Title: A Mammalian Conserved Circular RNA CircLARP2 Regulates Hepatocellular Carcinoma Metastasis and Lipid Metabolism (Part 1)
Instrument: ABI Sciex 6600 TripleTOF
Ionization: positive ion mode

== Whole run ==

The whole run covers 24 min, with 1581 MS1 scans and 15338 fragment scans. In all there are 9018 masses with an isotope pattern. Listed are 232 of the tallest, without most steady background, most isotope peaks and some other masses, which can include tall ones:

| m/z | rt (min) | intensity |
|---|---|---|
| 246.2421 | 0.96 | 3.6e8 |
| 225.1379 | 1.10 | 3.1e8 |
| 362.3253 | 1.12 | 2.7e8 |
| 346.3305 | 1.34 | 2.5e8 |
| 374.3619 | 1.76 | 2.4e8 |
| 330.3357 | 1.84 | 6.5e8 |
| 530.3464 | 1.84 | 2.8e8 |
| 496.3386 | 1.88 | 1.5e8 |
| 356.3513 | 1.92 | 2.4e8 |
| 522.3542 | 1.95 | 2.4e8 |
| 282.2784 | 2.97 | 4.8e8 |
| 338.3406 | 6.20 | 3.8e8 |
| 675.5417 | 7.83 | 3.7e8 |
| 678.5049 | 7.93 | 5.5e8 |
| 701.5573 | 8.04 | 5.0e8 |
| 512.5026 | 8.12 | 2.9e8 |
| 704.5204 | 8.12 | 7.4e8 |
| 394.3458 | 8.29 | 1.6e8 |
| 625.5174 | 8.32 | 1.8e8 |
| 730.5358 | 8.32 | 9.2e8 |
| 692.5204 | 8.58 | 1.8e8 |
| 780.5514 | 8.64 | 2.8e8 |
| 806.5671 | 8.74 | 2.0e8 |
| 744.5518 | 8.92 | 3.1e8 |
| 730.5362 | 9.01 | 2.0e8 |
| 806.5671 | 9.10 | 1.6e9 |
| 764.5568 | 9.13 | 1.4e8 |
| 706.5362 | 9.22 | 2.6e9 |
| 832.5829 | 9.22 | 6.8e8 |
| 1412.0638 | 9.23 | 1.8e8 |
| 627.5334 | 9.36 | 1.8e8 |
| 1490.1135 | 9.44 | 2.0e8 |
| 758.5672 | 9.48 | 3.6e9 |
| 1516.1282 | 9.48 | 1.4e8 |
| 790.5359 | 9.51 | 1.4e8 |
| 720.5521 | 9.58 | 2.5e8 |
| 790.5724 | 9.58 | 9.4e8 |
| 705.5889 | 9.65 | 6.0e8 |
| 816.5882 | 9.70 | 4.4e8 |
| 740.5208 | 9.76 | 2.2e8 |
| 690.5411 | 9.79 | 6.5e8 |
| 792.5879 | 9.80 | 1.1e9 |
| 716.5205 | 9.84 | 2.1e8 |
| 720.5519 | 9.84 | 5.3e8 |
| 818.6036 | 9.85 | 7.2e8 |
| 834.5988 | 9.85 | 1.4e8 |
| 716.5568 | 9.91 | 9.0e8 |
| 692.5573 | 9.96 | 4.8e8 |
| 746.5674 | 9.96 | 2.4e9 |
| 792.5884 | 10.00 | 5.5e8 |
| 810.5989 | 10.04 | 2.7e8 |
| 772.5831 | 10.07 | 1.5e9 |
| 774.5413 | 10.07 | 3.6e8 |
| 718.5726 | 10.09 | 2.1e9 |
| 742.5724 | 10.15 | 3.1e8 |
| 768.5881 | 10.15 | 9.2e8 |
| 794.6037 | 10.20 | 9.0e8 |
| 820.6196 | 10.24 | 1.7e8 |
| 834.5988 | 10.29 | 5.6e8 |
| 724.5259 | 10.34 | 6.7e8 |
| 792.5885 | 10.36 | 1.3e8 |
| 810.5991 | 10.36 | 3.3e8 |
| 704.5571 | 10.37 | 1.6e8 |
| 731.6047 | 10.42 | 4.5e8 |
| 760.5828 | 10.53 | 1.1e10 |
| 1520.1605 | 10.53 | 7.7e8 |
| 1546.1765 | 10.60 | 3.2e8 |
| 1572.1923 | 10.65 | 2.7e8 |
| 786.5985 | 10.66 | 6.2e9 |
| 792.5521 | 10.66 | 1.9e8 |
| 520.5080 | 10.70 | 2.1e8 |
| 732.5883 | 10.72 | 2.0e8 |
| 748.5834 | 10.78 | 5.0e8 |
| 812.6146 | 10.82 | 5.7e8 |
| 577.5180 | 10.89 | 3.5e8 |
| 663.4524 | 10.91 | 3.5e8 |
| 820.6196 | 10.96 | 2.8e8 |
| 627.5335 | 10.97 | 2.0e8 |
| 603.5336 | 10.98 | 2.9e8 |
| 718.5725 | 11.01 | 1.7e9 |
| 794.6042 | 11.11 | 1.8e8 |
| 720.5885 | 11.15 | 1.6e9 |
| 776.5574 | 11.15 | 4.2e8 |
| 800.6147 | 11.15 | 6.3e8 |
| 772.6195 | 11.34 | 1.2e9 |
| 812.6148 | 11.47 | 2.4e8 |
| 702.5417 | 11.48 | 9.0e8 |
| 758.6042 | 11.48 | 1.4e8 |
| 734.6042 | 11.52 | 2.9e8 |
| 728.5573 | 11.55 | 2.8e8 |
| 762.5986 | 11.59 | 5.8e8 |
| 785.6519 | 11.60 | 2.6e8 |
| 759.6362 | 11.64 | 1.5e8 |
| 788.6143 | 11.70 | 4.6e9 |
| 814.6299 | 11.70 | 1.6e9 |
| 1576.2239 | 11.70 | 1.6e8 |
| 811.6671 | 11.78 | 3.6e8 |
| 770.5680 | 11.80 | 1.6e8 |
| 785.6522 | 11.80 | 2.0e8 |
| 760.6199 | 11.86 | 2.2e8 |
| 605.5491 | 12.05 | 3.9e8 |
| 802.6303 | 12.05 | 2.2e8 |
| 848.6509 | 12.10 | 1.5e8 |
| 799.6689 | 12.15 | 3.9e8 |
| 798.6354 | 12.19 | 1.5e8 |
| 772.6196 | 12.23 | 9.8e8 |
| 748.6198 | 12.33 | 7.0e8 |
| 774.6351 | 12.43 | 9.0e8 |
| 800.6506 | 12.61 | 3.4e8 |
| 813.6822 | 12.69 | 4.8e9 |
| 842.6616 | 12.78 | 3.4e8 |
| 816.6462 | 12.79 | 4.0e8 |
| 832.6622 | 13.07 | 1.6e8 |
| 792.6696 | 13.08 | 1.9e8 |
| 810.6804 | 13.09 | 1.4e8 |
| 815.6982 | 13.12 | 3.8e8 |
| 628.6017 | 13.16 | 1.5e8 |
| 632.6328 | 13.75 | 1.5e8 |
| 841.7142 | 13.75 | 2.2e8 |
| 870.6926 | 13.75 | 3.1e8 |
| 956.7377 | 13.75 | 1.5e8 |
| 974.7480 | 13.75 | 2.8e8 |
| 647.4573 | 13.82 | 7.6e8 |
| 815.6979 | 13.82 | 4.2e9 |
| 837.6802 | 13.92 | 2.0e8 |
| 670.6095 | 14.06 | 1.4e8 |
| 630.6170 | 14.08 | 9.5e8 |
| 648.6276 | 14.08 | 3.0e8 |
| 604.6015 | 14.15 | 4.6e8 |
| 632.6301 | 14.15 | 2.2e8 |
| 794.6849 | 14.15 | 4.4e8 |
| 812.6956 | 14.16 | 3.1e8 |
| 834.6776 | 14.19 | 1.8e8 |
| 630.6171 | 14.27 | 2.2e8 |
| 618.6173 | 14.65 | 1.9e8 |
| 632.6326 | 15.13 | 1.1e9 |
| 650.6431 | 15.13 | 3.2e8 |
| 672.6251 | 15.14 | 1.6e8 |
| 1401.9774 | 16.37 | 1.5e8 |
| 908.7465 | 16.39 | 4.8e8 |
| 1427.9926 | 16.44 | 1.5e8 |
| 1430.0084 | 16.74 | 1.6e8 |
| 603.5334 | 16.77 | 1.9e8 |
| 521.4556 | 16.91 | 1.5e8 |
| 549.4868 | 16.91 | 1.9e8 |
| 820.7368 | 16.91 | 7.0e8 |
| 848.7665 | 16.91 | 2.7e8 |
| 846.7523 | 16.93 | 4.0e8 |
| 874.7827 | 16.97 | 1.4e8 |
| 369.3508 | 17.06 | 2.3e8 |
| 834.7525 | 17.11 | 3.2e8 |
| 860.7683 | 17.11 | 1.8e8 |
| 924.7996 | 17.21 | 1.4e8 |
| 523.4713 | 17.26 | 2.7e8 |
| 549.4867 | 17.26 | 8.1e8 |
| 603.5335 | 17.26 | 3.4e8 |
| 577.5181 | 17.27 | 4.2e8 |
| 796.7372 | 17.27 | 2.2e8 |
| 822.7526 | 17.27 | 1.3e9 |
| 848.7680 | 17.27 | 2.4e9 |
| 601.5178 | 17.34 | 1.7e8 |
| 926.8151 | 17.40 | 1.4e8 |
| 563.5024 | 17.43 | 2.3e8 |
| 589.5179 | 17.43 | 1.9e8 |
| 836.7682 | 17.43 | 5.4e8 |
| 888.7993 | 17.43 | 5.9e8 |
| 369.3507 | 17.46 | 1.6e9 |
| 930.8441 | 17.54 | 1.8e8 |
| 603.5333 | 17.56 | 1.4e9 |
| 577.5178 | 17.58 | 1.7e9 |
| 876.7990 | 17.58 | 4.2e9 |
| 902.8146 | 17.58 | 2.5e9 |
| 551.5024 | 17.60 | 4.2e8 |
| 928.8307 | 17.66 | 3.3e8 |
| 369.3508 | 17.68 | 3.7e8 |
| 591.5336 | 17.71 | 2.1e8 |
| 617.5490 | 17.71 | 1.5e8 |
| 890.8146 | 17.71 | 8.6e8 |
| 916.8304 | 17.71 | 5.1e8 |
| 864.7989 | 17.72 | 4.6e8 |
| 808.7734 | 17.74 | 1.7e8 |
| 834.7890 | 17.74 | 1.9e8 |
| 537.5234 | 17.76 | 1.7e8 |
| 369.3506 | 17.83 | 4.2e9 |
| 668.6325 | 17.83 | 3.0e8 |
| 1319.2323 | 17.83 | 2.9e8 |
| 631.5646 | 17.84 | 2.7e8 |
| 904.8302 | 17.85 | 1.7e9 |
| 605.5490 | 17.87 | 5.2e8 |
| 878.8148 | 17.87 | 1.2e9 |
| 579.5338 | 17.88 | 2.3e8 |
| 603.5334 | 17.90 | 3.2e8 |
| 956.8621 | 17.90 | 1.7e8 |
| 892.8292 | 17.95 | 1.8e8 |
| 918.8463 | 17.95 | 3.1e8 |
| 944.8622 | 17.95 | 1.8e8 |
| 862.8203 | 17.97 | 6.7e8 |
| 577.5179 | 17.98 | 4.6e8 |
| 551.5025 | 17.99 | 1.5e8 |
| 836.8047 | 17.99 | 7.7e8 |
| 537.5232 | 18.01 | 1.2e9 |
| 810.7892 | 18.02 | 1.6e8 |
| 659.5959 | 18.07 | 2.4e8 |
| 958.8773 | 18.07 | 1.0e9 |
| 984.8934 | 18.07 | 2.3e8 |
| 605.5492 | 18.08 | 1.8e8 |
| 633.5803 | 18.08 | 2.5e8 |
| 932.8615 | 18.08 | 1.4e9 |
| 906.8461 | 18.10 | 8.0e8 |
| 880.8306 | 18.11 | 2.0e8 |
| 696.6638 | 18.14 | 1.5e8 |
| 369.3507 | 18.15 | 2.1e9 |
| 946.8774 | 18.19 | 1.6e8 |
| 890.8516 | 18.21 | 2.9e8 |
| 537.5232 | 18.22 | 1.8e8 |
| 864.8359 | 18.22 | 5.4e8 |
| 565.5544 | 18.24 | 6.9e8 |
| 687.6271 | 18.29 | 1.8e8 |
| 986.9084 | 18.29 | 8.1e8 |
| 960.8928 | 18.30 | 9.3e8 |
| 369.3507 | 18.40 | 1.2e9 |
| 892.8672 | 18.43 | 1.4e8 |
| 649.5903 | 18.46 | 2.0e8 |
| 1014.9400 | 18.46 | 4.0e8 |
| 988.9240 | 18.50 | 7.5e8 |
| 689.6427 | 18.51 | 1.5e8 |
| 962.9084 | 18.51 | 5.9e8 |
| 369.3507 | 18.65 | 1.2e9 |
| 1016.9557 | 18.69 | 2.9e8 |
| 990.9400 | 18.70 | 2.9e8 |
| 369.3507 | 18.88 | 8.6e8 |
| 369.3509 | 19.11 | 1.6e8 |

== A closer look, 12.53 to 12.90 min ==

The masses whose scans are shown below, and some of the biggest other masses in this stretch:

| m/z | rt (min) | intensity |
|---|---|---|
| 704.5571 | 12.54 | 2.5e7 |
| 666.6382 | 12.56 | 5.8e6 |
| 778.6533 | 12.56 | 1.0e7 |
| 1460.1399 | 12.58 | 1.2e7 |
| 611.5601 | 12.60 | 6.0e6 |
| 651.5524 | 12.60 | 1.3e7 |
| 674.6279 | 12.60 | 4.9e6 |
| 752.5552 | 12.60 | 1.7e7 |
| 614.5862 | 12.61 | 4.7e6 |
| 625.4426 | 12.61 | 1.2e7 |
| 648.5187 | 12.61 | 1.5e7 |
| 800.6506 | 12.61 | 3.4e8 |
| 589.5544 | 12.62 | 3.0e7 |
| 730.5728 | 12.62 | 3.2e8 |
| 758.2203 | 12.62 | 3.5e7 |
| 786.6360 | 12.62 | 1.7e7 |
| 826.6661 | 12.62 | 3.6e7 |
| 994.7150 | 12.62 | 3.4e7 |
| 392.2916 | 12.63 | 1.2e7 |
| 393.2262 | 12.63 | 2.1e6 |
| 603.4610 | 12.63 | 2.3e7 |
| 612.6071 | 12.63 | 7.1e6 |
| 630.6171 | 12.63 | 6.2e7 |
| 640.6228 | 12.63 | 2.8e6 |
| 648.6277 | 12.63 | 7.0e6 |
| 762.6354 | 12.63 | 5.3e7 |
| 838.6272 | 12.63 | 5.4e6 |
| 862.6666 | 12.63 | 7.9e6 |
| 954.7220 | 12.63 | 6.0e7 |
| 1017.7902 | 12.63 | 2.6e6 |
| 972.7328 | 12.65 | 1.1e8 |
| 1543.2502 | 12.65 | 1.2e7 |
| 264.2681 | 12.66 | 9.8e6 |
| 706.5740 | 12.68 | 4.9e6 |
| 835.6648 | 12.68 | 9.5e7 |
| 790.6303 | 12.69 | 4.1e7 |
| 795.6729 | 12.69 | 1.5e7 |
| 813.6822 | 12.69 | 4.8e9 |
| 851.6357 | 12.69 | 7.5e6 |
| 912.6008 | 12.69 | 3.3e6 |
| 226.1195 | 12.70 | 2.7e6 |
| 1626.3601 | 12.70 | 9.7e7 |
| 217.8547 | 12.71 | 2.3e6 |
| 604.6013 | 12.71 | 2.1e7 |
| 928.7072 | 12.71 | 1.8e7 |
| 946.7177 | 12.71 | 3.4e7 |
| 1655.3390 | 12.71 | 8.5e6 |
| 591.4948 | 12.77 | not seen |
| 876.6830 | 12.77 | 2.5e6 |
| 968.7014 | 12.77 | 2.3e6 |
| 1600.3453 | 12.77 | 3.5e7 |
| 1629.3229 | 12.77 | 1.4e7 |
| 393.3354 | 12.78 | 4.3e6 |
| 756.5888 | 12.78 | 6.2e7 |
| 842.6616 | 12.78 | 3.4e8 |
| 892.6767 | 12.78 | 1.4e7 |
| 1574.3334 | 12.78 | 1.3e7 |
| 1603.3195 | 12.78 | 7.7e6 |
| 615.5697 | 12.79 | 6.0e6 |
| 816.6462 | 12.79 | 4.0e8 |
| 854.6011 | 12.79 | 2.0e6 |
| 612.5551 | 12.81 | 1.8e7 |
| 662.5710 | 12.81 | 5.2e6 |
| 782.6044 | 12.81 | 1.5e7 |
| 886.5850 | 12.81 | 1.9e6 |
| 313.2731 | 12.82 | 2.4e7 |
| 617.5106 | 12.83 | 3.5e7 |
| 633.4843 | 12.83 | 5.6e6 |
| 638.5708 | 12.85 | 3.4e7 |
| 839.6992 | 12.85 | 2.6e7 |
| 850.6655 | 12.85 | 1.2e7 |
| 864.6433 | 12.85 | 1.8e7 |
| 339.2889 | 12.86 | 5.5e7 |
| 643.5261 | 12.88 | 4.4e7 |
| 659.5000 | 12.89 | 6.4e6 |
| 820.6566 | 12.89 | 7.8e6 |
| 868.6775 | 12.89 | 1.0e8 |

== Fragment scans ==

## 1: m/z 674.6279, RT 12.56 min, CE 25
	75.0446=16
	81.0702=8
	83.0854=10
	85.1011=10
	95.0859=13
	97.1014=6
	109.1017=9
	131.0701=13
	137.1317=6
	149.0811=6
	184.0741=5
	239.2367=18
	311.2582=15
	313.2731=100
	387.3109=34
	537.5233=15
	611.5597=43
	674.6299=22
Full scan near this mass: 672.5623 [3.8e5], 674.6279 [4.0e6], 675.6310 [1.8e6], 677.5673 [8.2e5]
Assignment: Best formula C40H80O6 as [M+NH4]+; not identified further.
Assigned peaks:
75.0446 = C3H7O2+
81.0702 = C6H9+
83.0854 = C6H11+
85.1011 = C6H13+
95.0859 = C7H11+
97.1014 = C7H13+
109.1017 = C8H13+
131.0701 = C6H11O3+
137.1317 = C10H17+
149.0811 = C6H13O4+
239.2367 = C16H31O+
311.2582 = C19H35O3+
313.2731 = C19H37O3+
611.5597 = C38H75O5+
674.6299 = precursor

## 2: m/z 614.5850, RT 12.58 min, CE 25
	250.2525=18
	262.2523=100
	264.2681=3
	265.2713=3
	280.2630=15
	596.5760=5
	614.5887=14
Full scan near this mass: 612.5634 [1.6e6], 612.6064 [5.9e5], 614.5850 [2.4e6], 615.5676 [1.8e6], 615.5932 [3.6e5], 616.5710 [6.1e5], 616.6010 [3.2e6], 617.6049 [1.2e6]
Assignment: Level 4: C41H75NO2 | [M+H]+.
Assigned peaks:
250.2525 = C17H32N+
262.2523 = C18H32N+
280.2630 = C18H34NO+
596.5760 = C41H74NO+ (loss of H2O)
614.5887 = precursor

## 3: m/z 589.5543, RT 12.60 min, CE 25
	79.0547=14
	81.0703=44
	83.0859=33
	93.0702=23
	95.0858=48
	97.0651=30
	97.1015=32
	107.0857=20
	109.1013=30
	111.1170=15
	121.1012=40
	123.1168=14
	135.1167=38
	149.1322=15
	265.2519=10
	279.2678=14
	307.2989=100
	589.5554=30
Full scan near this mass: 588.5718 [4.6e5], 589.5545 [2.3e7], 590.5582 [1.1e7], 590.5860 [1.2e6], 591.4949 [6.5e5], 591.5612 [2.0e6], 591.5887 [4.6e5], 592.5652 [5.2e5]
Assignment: Ion formula C39H73O3+; adduct and structure open. (p = 0.99).
Assigned peaks:
79.0547 = C6H7+
81.0703 = C6H9+
83.0859 = C6H11+
93.0702 = C7H9+
95.0858 = C7H11+
97.0651 = C6H9O+
97.1015 = C7H13+
107.0857 = C8H11+
109.1013 = C8H13+
111.1170 = C8H15+
121.1012 = C9H13+
123.1168 = C9H15+
135.1167 = C10H15+
149.1322 = C11H17+
265.2519 = C18H33O+
279.2678 = C19H35O+
307.2989 = C21H39O+
589.5554 = precursor

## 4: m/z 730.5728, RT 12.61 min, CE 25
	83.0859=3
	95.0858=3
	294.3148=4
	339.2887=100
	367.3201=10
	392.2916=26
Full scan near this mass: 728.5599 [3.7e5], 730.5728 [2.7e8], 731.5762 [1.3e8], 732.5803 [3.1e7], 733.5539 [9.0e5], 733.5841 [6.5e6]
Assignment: Ion formula C41H81NO7P+; adduct and structure open. (p = 1.00).
Assigned peaks:
294.3148 = C20H40N+
339.2887 = C21H39O3+
367.3201 = C23H43O3+
392.2916 = C20H43NO4P+

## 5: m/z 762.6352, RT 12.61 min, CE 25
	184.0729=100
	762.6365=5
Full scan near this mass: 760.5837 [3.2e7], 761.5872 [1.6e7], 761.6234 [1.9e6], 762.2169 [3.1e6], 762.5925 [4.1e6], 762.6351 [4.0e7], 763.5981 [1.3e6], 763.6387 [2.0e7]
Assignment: Ion formula C43H89NO7P+; adduct and structure open. (p = 0.97).
Assigned peaks:
184.0729 = C5H15NO4P+
762.6365 = precursor

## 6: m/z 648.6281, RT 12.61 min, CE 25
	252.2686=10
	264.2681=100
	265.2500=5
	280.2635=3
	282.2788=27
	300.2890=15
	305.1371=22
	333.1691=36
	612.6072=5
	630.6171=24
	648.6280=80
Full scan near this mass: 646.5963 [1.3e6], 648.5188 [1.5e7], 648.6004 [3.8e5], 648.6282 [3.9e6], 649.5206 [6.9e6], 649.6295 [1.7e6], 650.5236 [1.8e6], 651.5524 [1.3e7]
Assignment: Lipid Cer 42:2;O2 (C42H81NO3, [M+H]+); chains and positions are not fixed. (p = 0.91).
Assigned peaks:
252.2686 = C17H34N+
264.2681 = C18H34N+
282.2788 = C18H36NO+
300.2890 = C18H38NO2+
612.6072 = C42H78NO+ (loss of 2 H2O)
630.6171 = C42H80NO2+ (loss of H2O)
648.6280 = precursor

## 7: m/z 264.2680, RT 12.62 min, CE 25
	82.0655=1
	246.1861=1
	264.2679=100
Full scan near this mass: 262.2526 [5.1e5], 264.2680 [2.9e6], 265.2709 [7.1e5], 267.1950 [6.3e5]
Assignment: Ion formula C18H34N+; adduct and structure open. Possibly formed in the source. (p = 0.98).
Assigned peaks:
82.0655 = C5H8N+
264.2679 = precursor

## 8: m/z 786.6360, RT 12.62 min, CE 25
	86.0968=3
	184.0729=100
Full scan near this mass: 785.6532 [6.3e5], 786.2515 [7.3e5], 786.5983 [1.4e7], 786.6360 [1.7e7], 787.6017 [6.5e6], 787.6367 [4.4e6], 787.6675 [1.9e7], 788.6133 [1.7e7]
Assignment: Ion C45H89NO7P+, likely [M+H]+ of C45H88NO7P; structure open. (p = 0.91).
Assigned peaks:
184.0729 = C5H15NO4P+

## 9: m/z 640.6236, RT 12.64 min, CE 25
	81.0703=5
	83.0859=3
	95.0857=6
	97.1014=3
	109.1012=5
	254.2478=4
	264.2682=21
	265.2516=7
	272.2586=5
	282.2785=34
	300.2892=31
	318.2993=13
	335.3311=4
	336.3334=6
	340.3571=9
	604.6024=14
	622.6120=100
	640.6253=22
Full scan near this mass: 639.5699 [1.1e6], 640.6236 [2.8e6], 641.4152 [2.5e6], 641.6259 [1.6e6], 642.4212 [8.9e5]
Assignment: Ion C40H82NO4+, likely [M+H]+ of C40H81NO4; structure open. (p = 0.97). Class: Sphingolipids.
Assigned peaks:
81.0703 = C6H9+
95.0857 = C7H11+
109.1012 = C8H13+
254.2478 = C16H32NO+
264.2682 = C18H34N+
272.2586 = C16H34NO2+
282.2785 = C18H36NO+
300.2892 = C18H38NO2+
335.3311 = C23H43O+
340.3571 = C22H46NO+
604.6024 = C40H78NO2+ (loss of 2 H2O)
622.6120 = C40H80NO3+ (loss of H2O)
640.6253 = precursor

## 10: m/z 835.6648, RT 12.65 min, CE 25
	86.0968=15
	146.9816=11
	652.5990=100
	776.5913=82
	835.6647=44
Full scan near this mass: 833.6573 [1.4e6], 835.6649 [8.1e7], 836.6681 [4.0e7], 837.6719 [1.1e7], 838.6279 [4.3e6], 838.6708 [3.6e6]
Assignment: Lipid SM 42:2;O2 (C47H93N2O6P, [M+Na]+); chains and positions are not fixed. (p = 0.96).
Assigned peaks:
86.0968 = C5H12N+
146.9816 = C2H5NaO4P+
652.5990 = C42H79NNaO2+
776.5913 = C44H84NNaO6P+ (loss of C3H9N)
835.6647 = precursor

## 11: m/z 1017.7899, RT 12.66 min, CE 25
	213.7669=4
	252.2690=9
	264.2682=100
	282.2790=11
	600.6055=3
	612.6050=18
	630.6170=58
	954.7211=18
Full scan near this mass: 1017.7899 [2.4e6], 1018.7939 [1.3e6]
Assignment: Lipid Hex2Cer 44:2;O2 (C56H105NO13, [M+NH4]+); chains and positions are not fixed. (p = 0.99).
Assigned peaks:
252.2690 = C17H34N+
264.2682 = C18H34N+
282.2790 = C18H36NO+
630.6170 = C42H80NO2+

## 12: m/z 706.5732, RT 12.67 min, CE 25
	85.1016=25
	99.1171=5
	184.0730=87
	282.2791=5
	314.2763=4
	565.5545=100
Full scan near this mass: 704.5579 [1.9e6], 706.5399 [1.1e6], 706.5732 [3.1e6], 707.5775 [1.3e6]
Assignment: Ion formula C39H81NO7P+; adduct and structure open. (p = 0.99).
Assigned peaks:
85.1016 = C6H13+
99.1171 = C7H15+
184.0730 = C5H15NO4P+
282.2791 = C18H36NO+
565.5545 = C37H73O3+

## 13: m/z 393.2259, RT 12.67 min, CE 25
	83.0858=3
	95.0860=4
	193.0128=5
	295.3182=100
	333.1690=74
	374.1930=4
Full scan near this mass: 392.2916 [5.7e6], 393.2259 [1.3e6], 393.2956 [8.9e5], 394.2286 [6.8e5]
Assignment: Ion formula probably C22H33O6+.

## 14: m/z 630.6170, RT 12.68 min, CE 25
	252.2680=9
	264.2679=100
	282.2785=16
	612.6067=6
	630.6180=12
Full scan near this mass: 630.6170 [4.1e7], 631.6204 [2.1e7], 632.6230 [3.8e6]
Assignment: Ion formula C42H80NO2+; adduct and structure open. (p = 1.00).
Assigned peaks:
252.2680 = C17H34N+
264.2679 = C18H34N+
282.2785 = C18H36NO+
612.6067 = C42H78NO+ (loss of H2O)
630.6180 = precursor

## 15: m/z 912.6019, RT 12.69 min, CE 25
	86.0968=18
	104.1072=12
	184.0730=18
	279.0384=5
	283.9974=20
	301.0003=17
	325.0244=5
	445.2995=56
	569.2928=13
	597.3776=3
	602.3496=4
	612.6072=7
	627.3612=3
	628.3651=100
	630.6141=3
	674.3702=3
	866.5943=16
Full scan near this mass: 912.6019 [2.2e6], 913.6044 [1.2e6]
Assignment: Fragments with one fitting formula: 104.1072 C5H14NO+, 86.0968 C5H12N+. Formula: undetermined. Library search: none.

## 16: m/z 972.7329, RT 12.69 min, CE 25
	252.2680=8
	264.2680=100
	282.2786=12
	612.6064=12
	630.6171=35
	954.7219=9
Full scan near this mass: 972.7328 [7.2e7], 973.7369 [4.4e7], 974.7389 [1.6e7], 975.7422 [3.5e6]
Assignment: Ion C54H102NO13+, likely [M+H]+ of C54H101NO13; structure open. (p = 0.97).
Assigned peaks:
252.2680 = C17H34N+
264.2680 = C18H34N+
282.2786 = C18H36NO+
630.6171 = C42H80NO2+
954.7219 = C54H100NO12+ (loss of H2O)

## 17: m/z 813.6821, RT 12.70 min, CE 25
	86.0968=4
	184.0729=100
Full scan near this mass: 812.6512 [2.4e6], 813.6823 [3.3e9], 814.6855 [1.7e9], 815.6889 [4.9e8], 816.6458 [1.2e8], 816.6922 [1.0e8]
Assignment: Elutes with scan 10, and together they fit one molecule, C47H93N2O6P, as [M+Na]+ there and [M+H]+ here. So this ion is probably C47H94N2O6P+.
Assigned peaks:
184.0729 = C5H15NO4P+

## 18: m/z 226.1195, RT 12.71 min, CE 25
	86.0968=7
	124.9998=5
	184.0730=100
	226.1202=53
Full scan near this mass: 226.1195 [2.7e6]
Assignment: Precursor loses C3H6 to 184.0730. Fragments with one fitting formula: 86.0968 C5H12N+. Tentative formulas, best first: C8H21NO4P+ 0.32. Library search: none.

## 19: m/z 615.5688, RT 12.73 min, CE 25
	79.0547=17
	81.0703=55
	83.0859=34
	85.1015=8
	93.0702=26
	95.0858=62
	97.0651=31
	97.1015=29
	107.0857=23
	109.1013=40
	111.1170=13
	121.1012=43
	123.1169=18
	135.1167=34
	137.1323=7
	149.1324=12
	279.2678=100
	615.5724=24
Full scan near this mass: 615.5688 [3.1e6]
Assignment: Ion formula probably C41H75O3+. (p = 0.52).
Possible structures for C41H74O3 [M+H]+ (probability):
CCCCCC=CCC=CCCCCCCCCC1(CCCCCCCCC=CCC=CCCCCC)OCC(CCO)O1: 41%
not listed: 59%
Assigned peaks:
79.0547 = C6H7+
81.0703 = C6H9+
83.0859 = C6H11+
85.1015 = C6H13+
93.0702 = C7H9+
95.0858 = C7H11+
97.0651 = C6H9O+
97.1015 = C7H13+
107.0857 = C8H11+
109.1013 = C8H13+
111.1170 = C8H15+
121.1012 = C9H13+
123.1169 = C9H15+
135.1167 = C10H15+
137.1323 = C10H17+
149.1324 = C11H17+
279.2678 = C19H35O+
615.5724 = precursor

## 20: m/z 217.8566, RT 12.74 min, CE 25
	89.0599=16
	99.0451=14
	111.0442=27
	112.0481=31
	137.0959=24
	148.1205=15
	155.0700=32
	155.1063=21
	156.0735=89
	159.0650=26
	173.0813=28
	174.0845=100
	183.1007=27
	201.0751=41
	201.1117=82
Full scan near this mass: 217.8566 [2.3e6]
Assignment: Formula: undetermined. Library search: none.

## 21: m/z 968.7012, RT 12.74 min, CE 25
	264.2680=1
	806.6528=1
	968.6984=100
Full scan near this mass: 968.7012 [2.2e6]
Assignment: Lipid Hex2Cer 40:1;O2 (C52H99NO13, [M+Na]+); chains and positions are not fixed. Another ion of the same compound would help confirm this. (p = 0.93).
Assigned peaks:
264.2680 = C18H34N+
806.6528 = C48H88NO8+
968.6984 = precursor

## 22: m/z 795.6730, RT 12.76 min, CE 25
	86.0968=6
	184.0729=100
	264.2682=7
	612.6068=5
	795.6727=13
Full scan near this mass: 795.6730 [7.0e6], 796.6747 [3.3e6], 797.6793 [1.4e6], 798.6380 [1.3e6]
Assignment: A weak lead: SM 42:2;O2, C47H93N2O6P, [M+H-H2O]+. Another ion of the same compound would help confirm this. (p = 0.56).
Assigned peaks:
86.0968 = C5H12N+
184.0729 = C5H15NO4P+
264.2682 = C18H34N+
612.6068 = C42H78NO+
795.6727 = precursor

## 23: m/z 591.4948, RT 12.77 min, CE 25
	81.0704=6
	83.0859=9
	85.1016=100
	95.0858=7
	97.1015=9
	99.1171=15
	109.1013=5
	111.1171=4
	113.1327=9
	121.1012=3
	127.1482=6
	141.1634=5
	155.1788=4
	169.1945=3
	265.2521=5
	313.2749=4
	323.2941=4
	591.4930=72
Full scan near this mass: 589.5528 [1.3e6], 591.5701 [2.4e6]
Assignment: Ion formula probably C35H68NaO5+.
Assigned peaks:
81.0704 = C6H9+
83.0859 = C6H11+
85.1016 = C6H13+
95.0858 = C7H11+
97.1015 = C7H13+
99.1171 = C7H15+
109.1013 = C8H13+
113.1327 = C8H17+
127.1482 = C9H19+
141.1634 = C10H21+
155.1788 = C11H23+
265.2521 = C18H33O+
591.4930 = precursor

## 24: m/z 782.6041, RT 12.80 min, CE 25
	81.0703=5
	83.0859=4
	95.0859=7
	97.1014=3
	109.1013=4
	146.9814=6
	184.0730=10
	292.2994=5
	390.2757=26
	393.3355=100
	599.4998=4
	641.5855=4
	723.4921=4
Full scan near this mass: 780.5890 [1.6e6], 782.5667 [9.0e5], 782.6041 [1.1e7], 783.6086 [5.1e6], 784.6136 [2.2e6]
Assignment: Ion C45H85NO7P+, likely [M+H]+ of C45H84NO7P; structure open. (p = 0.99). Class: Glycerophospholipids.
Assigned peaks:
81.0703 = C6H9+
95.0859 = C7H11+
109.1013 = C8H13+
184.0730 = C5H15NO4P+
292.2994 = C20H38N+
390.2757 = C24H38O4+•
393.3355 = C25H45O3+
641.5855 = C43H77O3+

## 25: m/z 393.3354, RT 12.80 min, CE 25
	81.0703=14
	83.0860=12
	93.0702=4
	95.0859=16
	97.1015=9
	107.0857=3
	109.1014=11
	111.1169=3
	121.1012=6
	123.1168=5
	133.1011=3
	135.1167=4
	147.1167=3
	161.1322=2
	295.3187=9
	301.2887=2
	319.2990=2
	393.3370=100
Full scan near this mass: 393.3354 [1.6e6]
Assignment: Elutes with scan 24, which has this ion among its fragments, so it may be a piece broken off in the ion source. From this scan alone: Ion formula C25H45O3+; adduct and structure open. (p = 1.00). Class: Glycerolipids.
Assigned peaks:
81.0703 = C6H9+
83.0860 = C6H11+
93.0702 = C7H9+
95.0859 = C7H11+
97.1015 = C7H13+
107.0857 = C8H11+
109.1014 = C8H13+
111.1169 = C8H15+
121.1012 = C9H13+
123.1168 = C9H15+
133.1011 = C10H13+
135.1167 = C10H15+
147.1167 = C11H15+
161.1322 = C12H17+
301.2887 = C22H37+ (loss of C3H8O3)
319.2990 = C22H39O+ (loss of C3H6O2)
393.3370 = precursor

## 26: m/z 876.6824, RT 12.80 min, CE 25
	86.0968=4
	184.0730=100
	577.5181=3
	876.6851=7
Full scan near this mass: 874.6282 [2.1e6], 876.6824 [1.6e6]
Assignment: Lipid: PC O-44:6 (C52H94NO7P, [M+H]+).
Assigned peaks:
86.0968 = C5H12N+
184.0730 = C5H15NO4P+
876.6851 = precursor

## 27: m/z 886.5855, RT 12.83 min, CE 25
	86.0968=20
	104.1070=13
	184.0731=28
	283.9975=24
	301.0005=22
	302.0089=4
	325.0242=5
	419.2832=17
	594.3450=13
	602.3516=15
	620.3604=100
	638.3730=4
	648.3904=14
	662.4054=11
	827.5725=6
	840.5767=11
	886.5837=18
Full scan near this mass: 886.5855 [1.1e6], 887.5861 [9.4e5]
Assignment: Fragments with one fitting formula: 104.1070 C5H14NO+, 86.0968 C5H12N+. Formula: undetermined. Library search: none.

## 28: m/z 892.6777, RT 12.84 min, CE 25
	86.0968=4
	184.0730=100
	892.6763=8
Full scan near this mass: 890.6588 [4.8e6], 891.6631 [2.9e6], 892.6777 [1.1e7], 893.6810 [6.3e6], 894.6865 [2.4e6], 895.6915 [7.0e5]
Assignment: [M+H]+ of PC 44:5, C52H94NO8P (rule-based lipid annotation).
Assigned peaks:
86.0968 = C5H12N+
184.0730 = C5H15NO4P+
892.6763 = precursor

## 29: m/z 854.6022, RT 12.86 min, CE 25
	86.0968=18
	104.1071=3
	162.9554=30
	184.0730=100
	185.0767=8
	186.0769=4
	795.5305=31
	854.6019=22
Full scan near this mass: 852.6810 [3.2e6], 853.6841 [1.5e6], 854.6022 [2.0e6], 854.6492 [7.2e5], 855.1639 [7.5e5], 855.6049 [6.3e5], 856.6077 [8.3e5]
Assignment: Lipid PC 38:1 (C46H90NO8P, [M+K]+); chains and positions are not fixed. Another ion of the same compound would help confirm this. (p = 0.91).
Assigned peaks:
86.0968 = C5H12N+
162.9554 = C2H5KO4P+
795.5305 = C43H81KO8P+ (loss of C3H9N)
854.6019 = precursor

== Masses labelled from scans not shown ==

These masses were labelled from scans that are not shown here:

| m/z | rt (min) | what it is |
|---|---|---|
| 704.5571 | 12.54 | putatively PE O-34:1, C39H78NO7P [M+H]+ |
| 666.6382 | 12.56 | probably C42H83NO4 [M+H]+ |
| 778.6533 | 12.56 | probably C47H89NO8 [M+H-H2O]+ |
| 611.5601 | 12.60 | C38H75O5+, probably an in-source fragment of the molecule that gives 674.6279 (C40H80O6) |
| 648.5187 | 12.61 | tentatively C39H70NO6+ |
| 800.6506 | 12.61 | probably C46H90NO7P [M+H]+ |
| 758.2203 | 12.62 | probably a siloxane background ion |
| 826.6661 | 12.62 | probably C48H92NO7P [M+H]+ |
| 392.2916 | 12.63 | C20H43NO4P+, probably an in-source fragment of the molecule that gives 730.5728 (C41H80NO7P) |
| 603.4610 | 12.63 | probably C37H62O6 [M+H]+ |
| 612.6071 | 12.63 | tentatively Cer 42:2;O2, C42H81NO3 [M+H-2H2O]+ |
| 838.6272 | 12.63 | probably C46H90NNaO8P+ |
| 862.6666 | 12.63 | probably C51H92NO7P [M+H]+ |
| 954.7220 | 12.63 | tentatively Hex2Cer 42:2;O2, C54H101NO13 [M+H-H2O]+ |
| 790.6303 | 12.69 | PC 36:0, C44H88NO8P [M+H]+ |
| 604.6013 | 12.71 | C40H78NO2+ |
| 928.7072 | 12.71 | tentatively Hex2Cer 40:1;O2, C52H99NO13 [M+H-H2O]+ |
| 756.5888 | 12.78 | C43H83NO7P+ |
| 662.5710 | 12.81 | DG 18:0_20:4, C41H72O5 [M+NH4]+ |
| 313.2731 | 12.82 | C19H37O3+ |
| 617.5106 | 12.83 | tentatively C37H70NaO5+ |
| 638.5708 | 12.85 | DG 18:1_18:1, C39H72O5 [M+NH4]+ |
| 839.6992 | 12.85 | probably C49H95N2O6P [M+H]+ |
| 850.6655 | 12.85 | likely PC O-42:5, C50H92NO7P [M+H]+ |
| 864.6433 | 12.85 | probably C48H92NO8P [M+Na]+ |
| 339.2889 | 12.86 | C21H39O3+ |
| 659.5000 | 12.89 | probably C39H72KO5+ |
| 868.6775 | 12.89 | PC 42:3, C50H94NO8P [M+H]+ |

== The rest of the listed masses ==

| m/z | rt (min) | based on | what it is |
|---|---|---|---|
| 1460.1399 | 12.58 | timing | probably [2M+H]+ of the molecule that gives 730.5728 (C41H80NO7P) |
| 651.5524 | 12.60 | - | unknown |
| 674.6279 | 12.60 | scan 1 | probably C40H80O6 [M+NH4]+ |
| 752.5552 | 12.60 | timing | probably [M+Na]+ of the molecule that gives 730.5728 (C41H80NO7P) |
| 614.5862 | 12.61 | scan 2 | probably C41H75NO2 [M+H]+ |
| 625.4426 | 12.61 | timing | probably [M+Na]+ of the molecule that gives 603.4610 (C37H62O6) |
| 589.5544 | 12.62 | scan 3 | C39H73O3+ |
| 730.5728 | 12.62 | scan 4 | C41H81NO7P+, which with 752.5552, 1460.1399 and 392.2916 fits [M+H]+ of C41H80NO7P |
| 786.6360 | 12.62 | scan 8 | probably C45H88NO7P [M+H]+ |
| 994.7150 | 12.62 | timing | probably [M+Na]+ of the molecule that gives 954.7220 (tentatively Hex2Cer 42:2;O2) |
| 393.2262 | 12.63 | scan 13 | tentatively C22H33O6+ |
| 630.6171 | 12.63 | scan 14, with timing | probably [M+H-H2O]+ of the molecule that gives 612.6071 (tentatively Cer 42:2;O2) |
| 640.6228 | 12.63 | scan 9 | probably C40H81NO4 [M+H]+ |
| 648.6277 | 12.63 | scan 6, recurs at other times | Cer 42:2;O2, C42H81NO3 [M+H]+ (perhaps background, or a peak's tail) |
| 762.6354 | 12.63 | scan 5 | C43H89NO7P+ |
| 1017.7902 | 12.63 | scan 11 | Hex2Cer 44:2;O2, C56H105NO13 [M+NH4]+ |
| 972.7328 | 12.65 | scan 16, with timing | probably [M+H]+ of the molecule that gives 954.7220 (tentatively Hex2Cer 42:2;O2) |
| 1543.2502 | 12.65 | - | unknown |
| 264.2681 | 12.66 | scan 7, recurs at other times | C18H34N+ (perhaps background, or a peak's tail) |
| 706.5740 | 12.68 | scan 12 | C39H81NO7P+ |
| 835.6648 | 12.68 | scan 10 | SM 42:2;O2, C47H93N2O6P [M+Na]+ |
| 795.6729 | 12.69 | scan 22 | tentatively SM 42:2;O2, C47H93N2O6P [M+H-H2O]+ |
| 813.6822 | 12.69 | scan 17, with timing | probably [M+H]+ of the molecule that gives 835.6648 (SM 42:2;O2) |
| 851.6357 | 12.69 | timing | probably [M+K]+ of the molecule that gives 835.6648 (SM 42:2;O2) |
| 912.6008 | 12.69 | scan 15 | unknown |
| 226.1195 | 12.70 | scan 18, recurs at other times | unknown (perhaps background, or a peak's tail) |
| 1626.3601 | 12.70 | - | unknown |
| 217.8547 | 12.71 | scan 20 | unknown |
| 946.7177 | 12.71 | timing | probably [M+H]+ of the molecule that gives 928.7072 (tentatively Hex2Cer 40:1;O2) |
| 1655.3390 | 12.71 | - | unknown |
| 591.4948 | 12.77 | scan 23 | tentatively C35H68NaO5+ (not in the survey scan, so doubtful) |
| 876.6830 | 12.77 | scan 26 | PC O-44:6, C52H94NO7P [M+H]+ |
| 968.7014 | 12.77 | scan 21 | likely Hex2Cer 40:1;O2, C52H99NO13 [M+Na]+ |
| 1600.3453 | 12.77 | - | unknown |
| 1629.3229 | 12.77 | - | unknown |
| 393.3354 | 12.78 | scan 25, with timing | C25H45O3+, probably an in-source fragment of the molecule that gives 782.6044 (C45H84NO7P) |
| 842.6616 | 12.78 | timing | probably [M+H]+ of the molecule that gives 864.6433 (C48H92NO8P) |
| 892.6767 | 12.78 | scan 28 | PC 44:5, C52H94NO8P [M+H]+ |
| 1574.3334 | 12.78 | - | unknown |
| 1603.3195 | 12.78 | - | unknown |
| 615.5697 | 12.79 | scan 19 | tentatively C41H75O3+ |
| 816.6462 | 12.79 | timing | probably [M+H]+ of the molecule that gives 854.6011 (likely PC 38:1) |
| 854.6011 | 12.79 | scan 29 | likely PC 38:1, C46H90NO8P [M+K]+ |
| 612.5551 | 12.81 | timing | probably [M+NH4]+ of the molecule that gives 617.5106 (tentatively C37H70O5) |
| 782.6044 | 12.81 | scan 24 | probably C45H84NO7P [M+H]+ |
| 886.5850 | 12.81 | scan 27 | unknown |
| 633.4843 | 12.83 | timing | probably [M+K]+ of the molecule that gives 617.5106 (tentatively C37H70O5) |
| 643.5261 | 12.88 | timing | probably [M+Na]+ of the molecule that gives 638.5708 (DG 18:1_18:1) |
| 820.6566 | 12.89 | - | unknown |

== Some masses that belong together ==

- At 12.60 min, 2 masses probably come from one molecule, C40H80O6: 674.6279 [M+NH4]+ and 611.5601 fragment.
- At 12.62 min, 4 masses probably come from one molecule, C41H80NO7P: 730.5728 [M+H]+, 752.5552 [M+Na]+, 1460.1399 [2M+H]+ and 392.2916 fragment.
- At 12.63 min, 3 masses probably come from one molecule, tentatively Hex2Cer 42:2;O2 (C54H101NO13): 954.7220 [M+H-H2O]+, 972.7328 [M+H]+ and 994.7150 [M+Na]+.
- At 12.63 min, 2 masses probably come from one molecule, tentatively Cer 42:2;O2 (C42H81NO3): 612.6071 [M+H-2H2O]+ and 630.6171 [M+H-H2O]+.
- At 12.63 min, 2 masses probably come from one molecule, C37H62O6: 603.4610 [M+H]+ and 625.4426 [M+Na]+.
- At 12.68 min, 3 masses probably come from one molecule, SM 42:2;O2 (C47H93N2O6P): 835.6648 [M+Na]+, 813.6822 [M+H]+ and 851.6357 [M+K]+.
- At 12.71 min, 2 masses probably come from one molecule, tentatively Hex2Cer 40:1;O2 (C52H99NO13): 928.7072 [M+H-H2O]+ and 946.7177 [M+H]+.
- At 12.79 min, 2 masses probably come from one molecule, likely PC 38:1 (C46H90NO8P): 854.6011 [M+K]+ and 816.6462 [M+H]+.
- At 12.81 min, 2 masses probably come from one molecule, C45H84NO7P: 782.6044 [M+H]+ and 393.3354 fragment.
- At 12.83 min, 3 masses probably come from one molecule, C37H70O5: 617.5106 [M+Na]+, 612.5551 [M+NH4]+ and 633.4843 [M+K]+.
- At 12.85 min, 2 masses probably come from one molecule, DG 18:1_18:1 (C39H72O5): 638.5708 [M+NH4]+ and 643.5261 [M+Na]+.
- At 12.85 min, 2 masses probably come from one molecule, C48H92NO8P: 864.6433 [M+Na]+ and 842.6616 [M+H]+.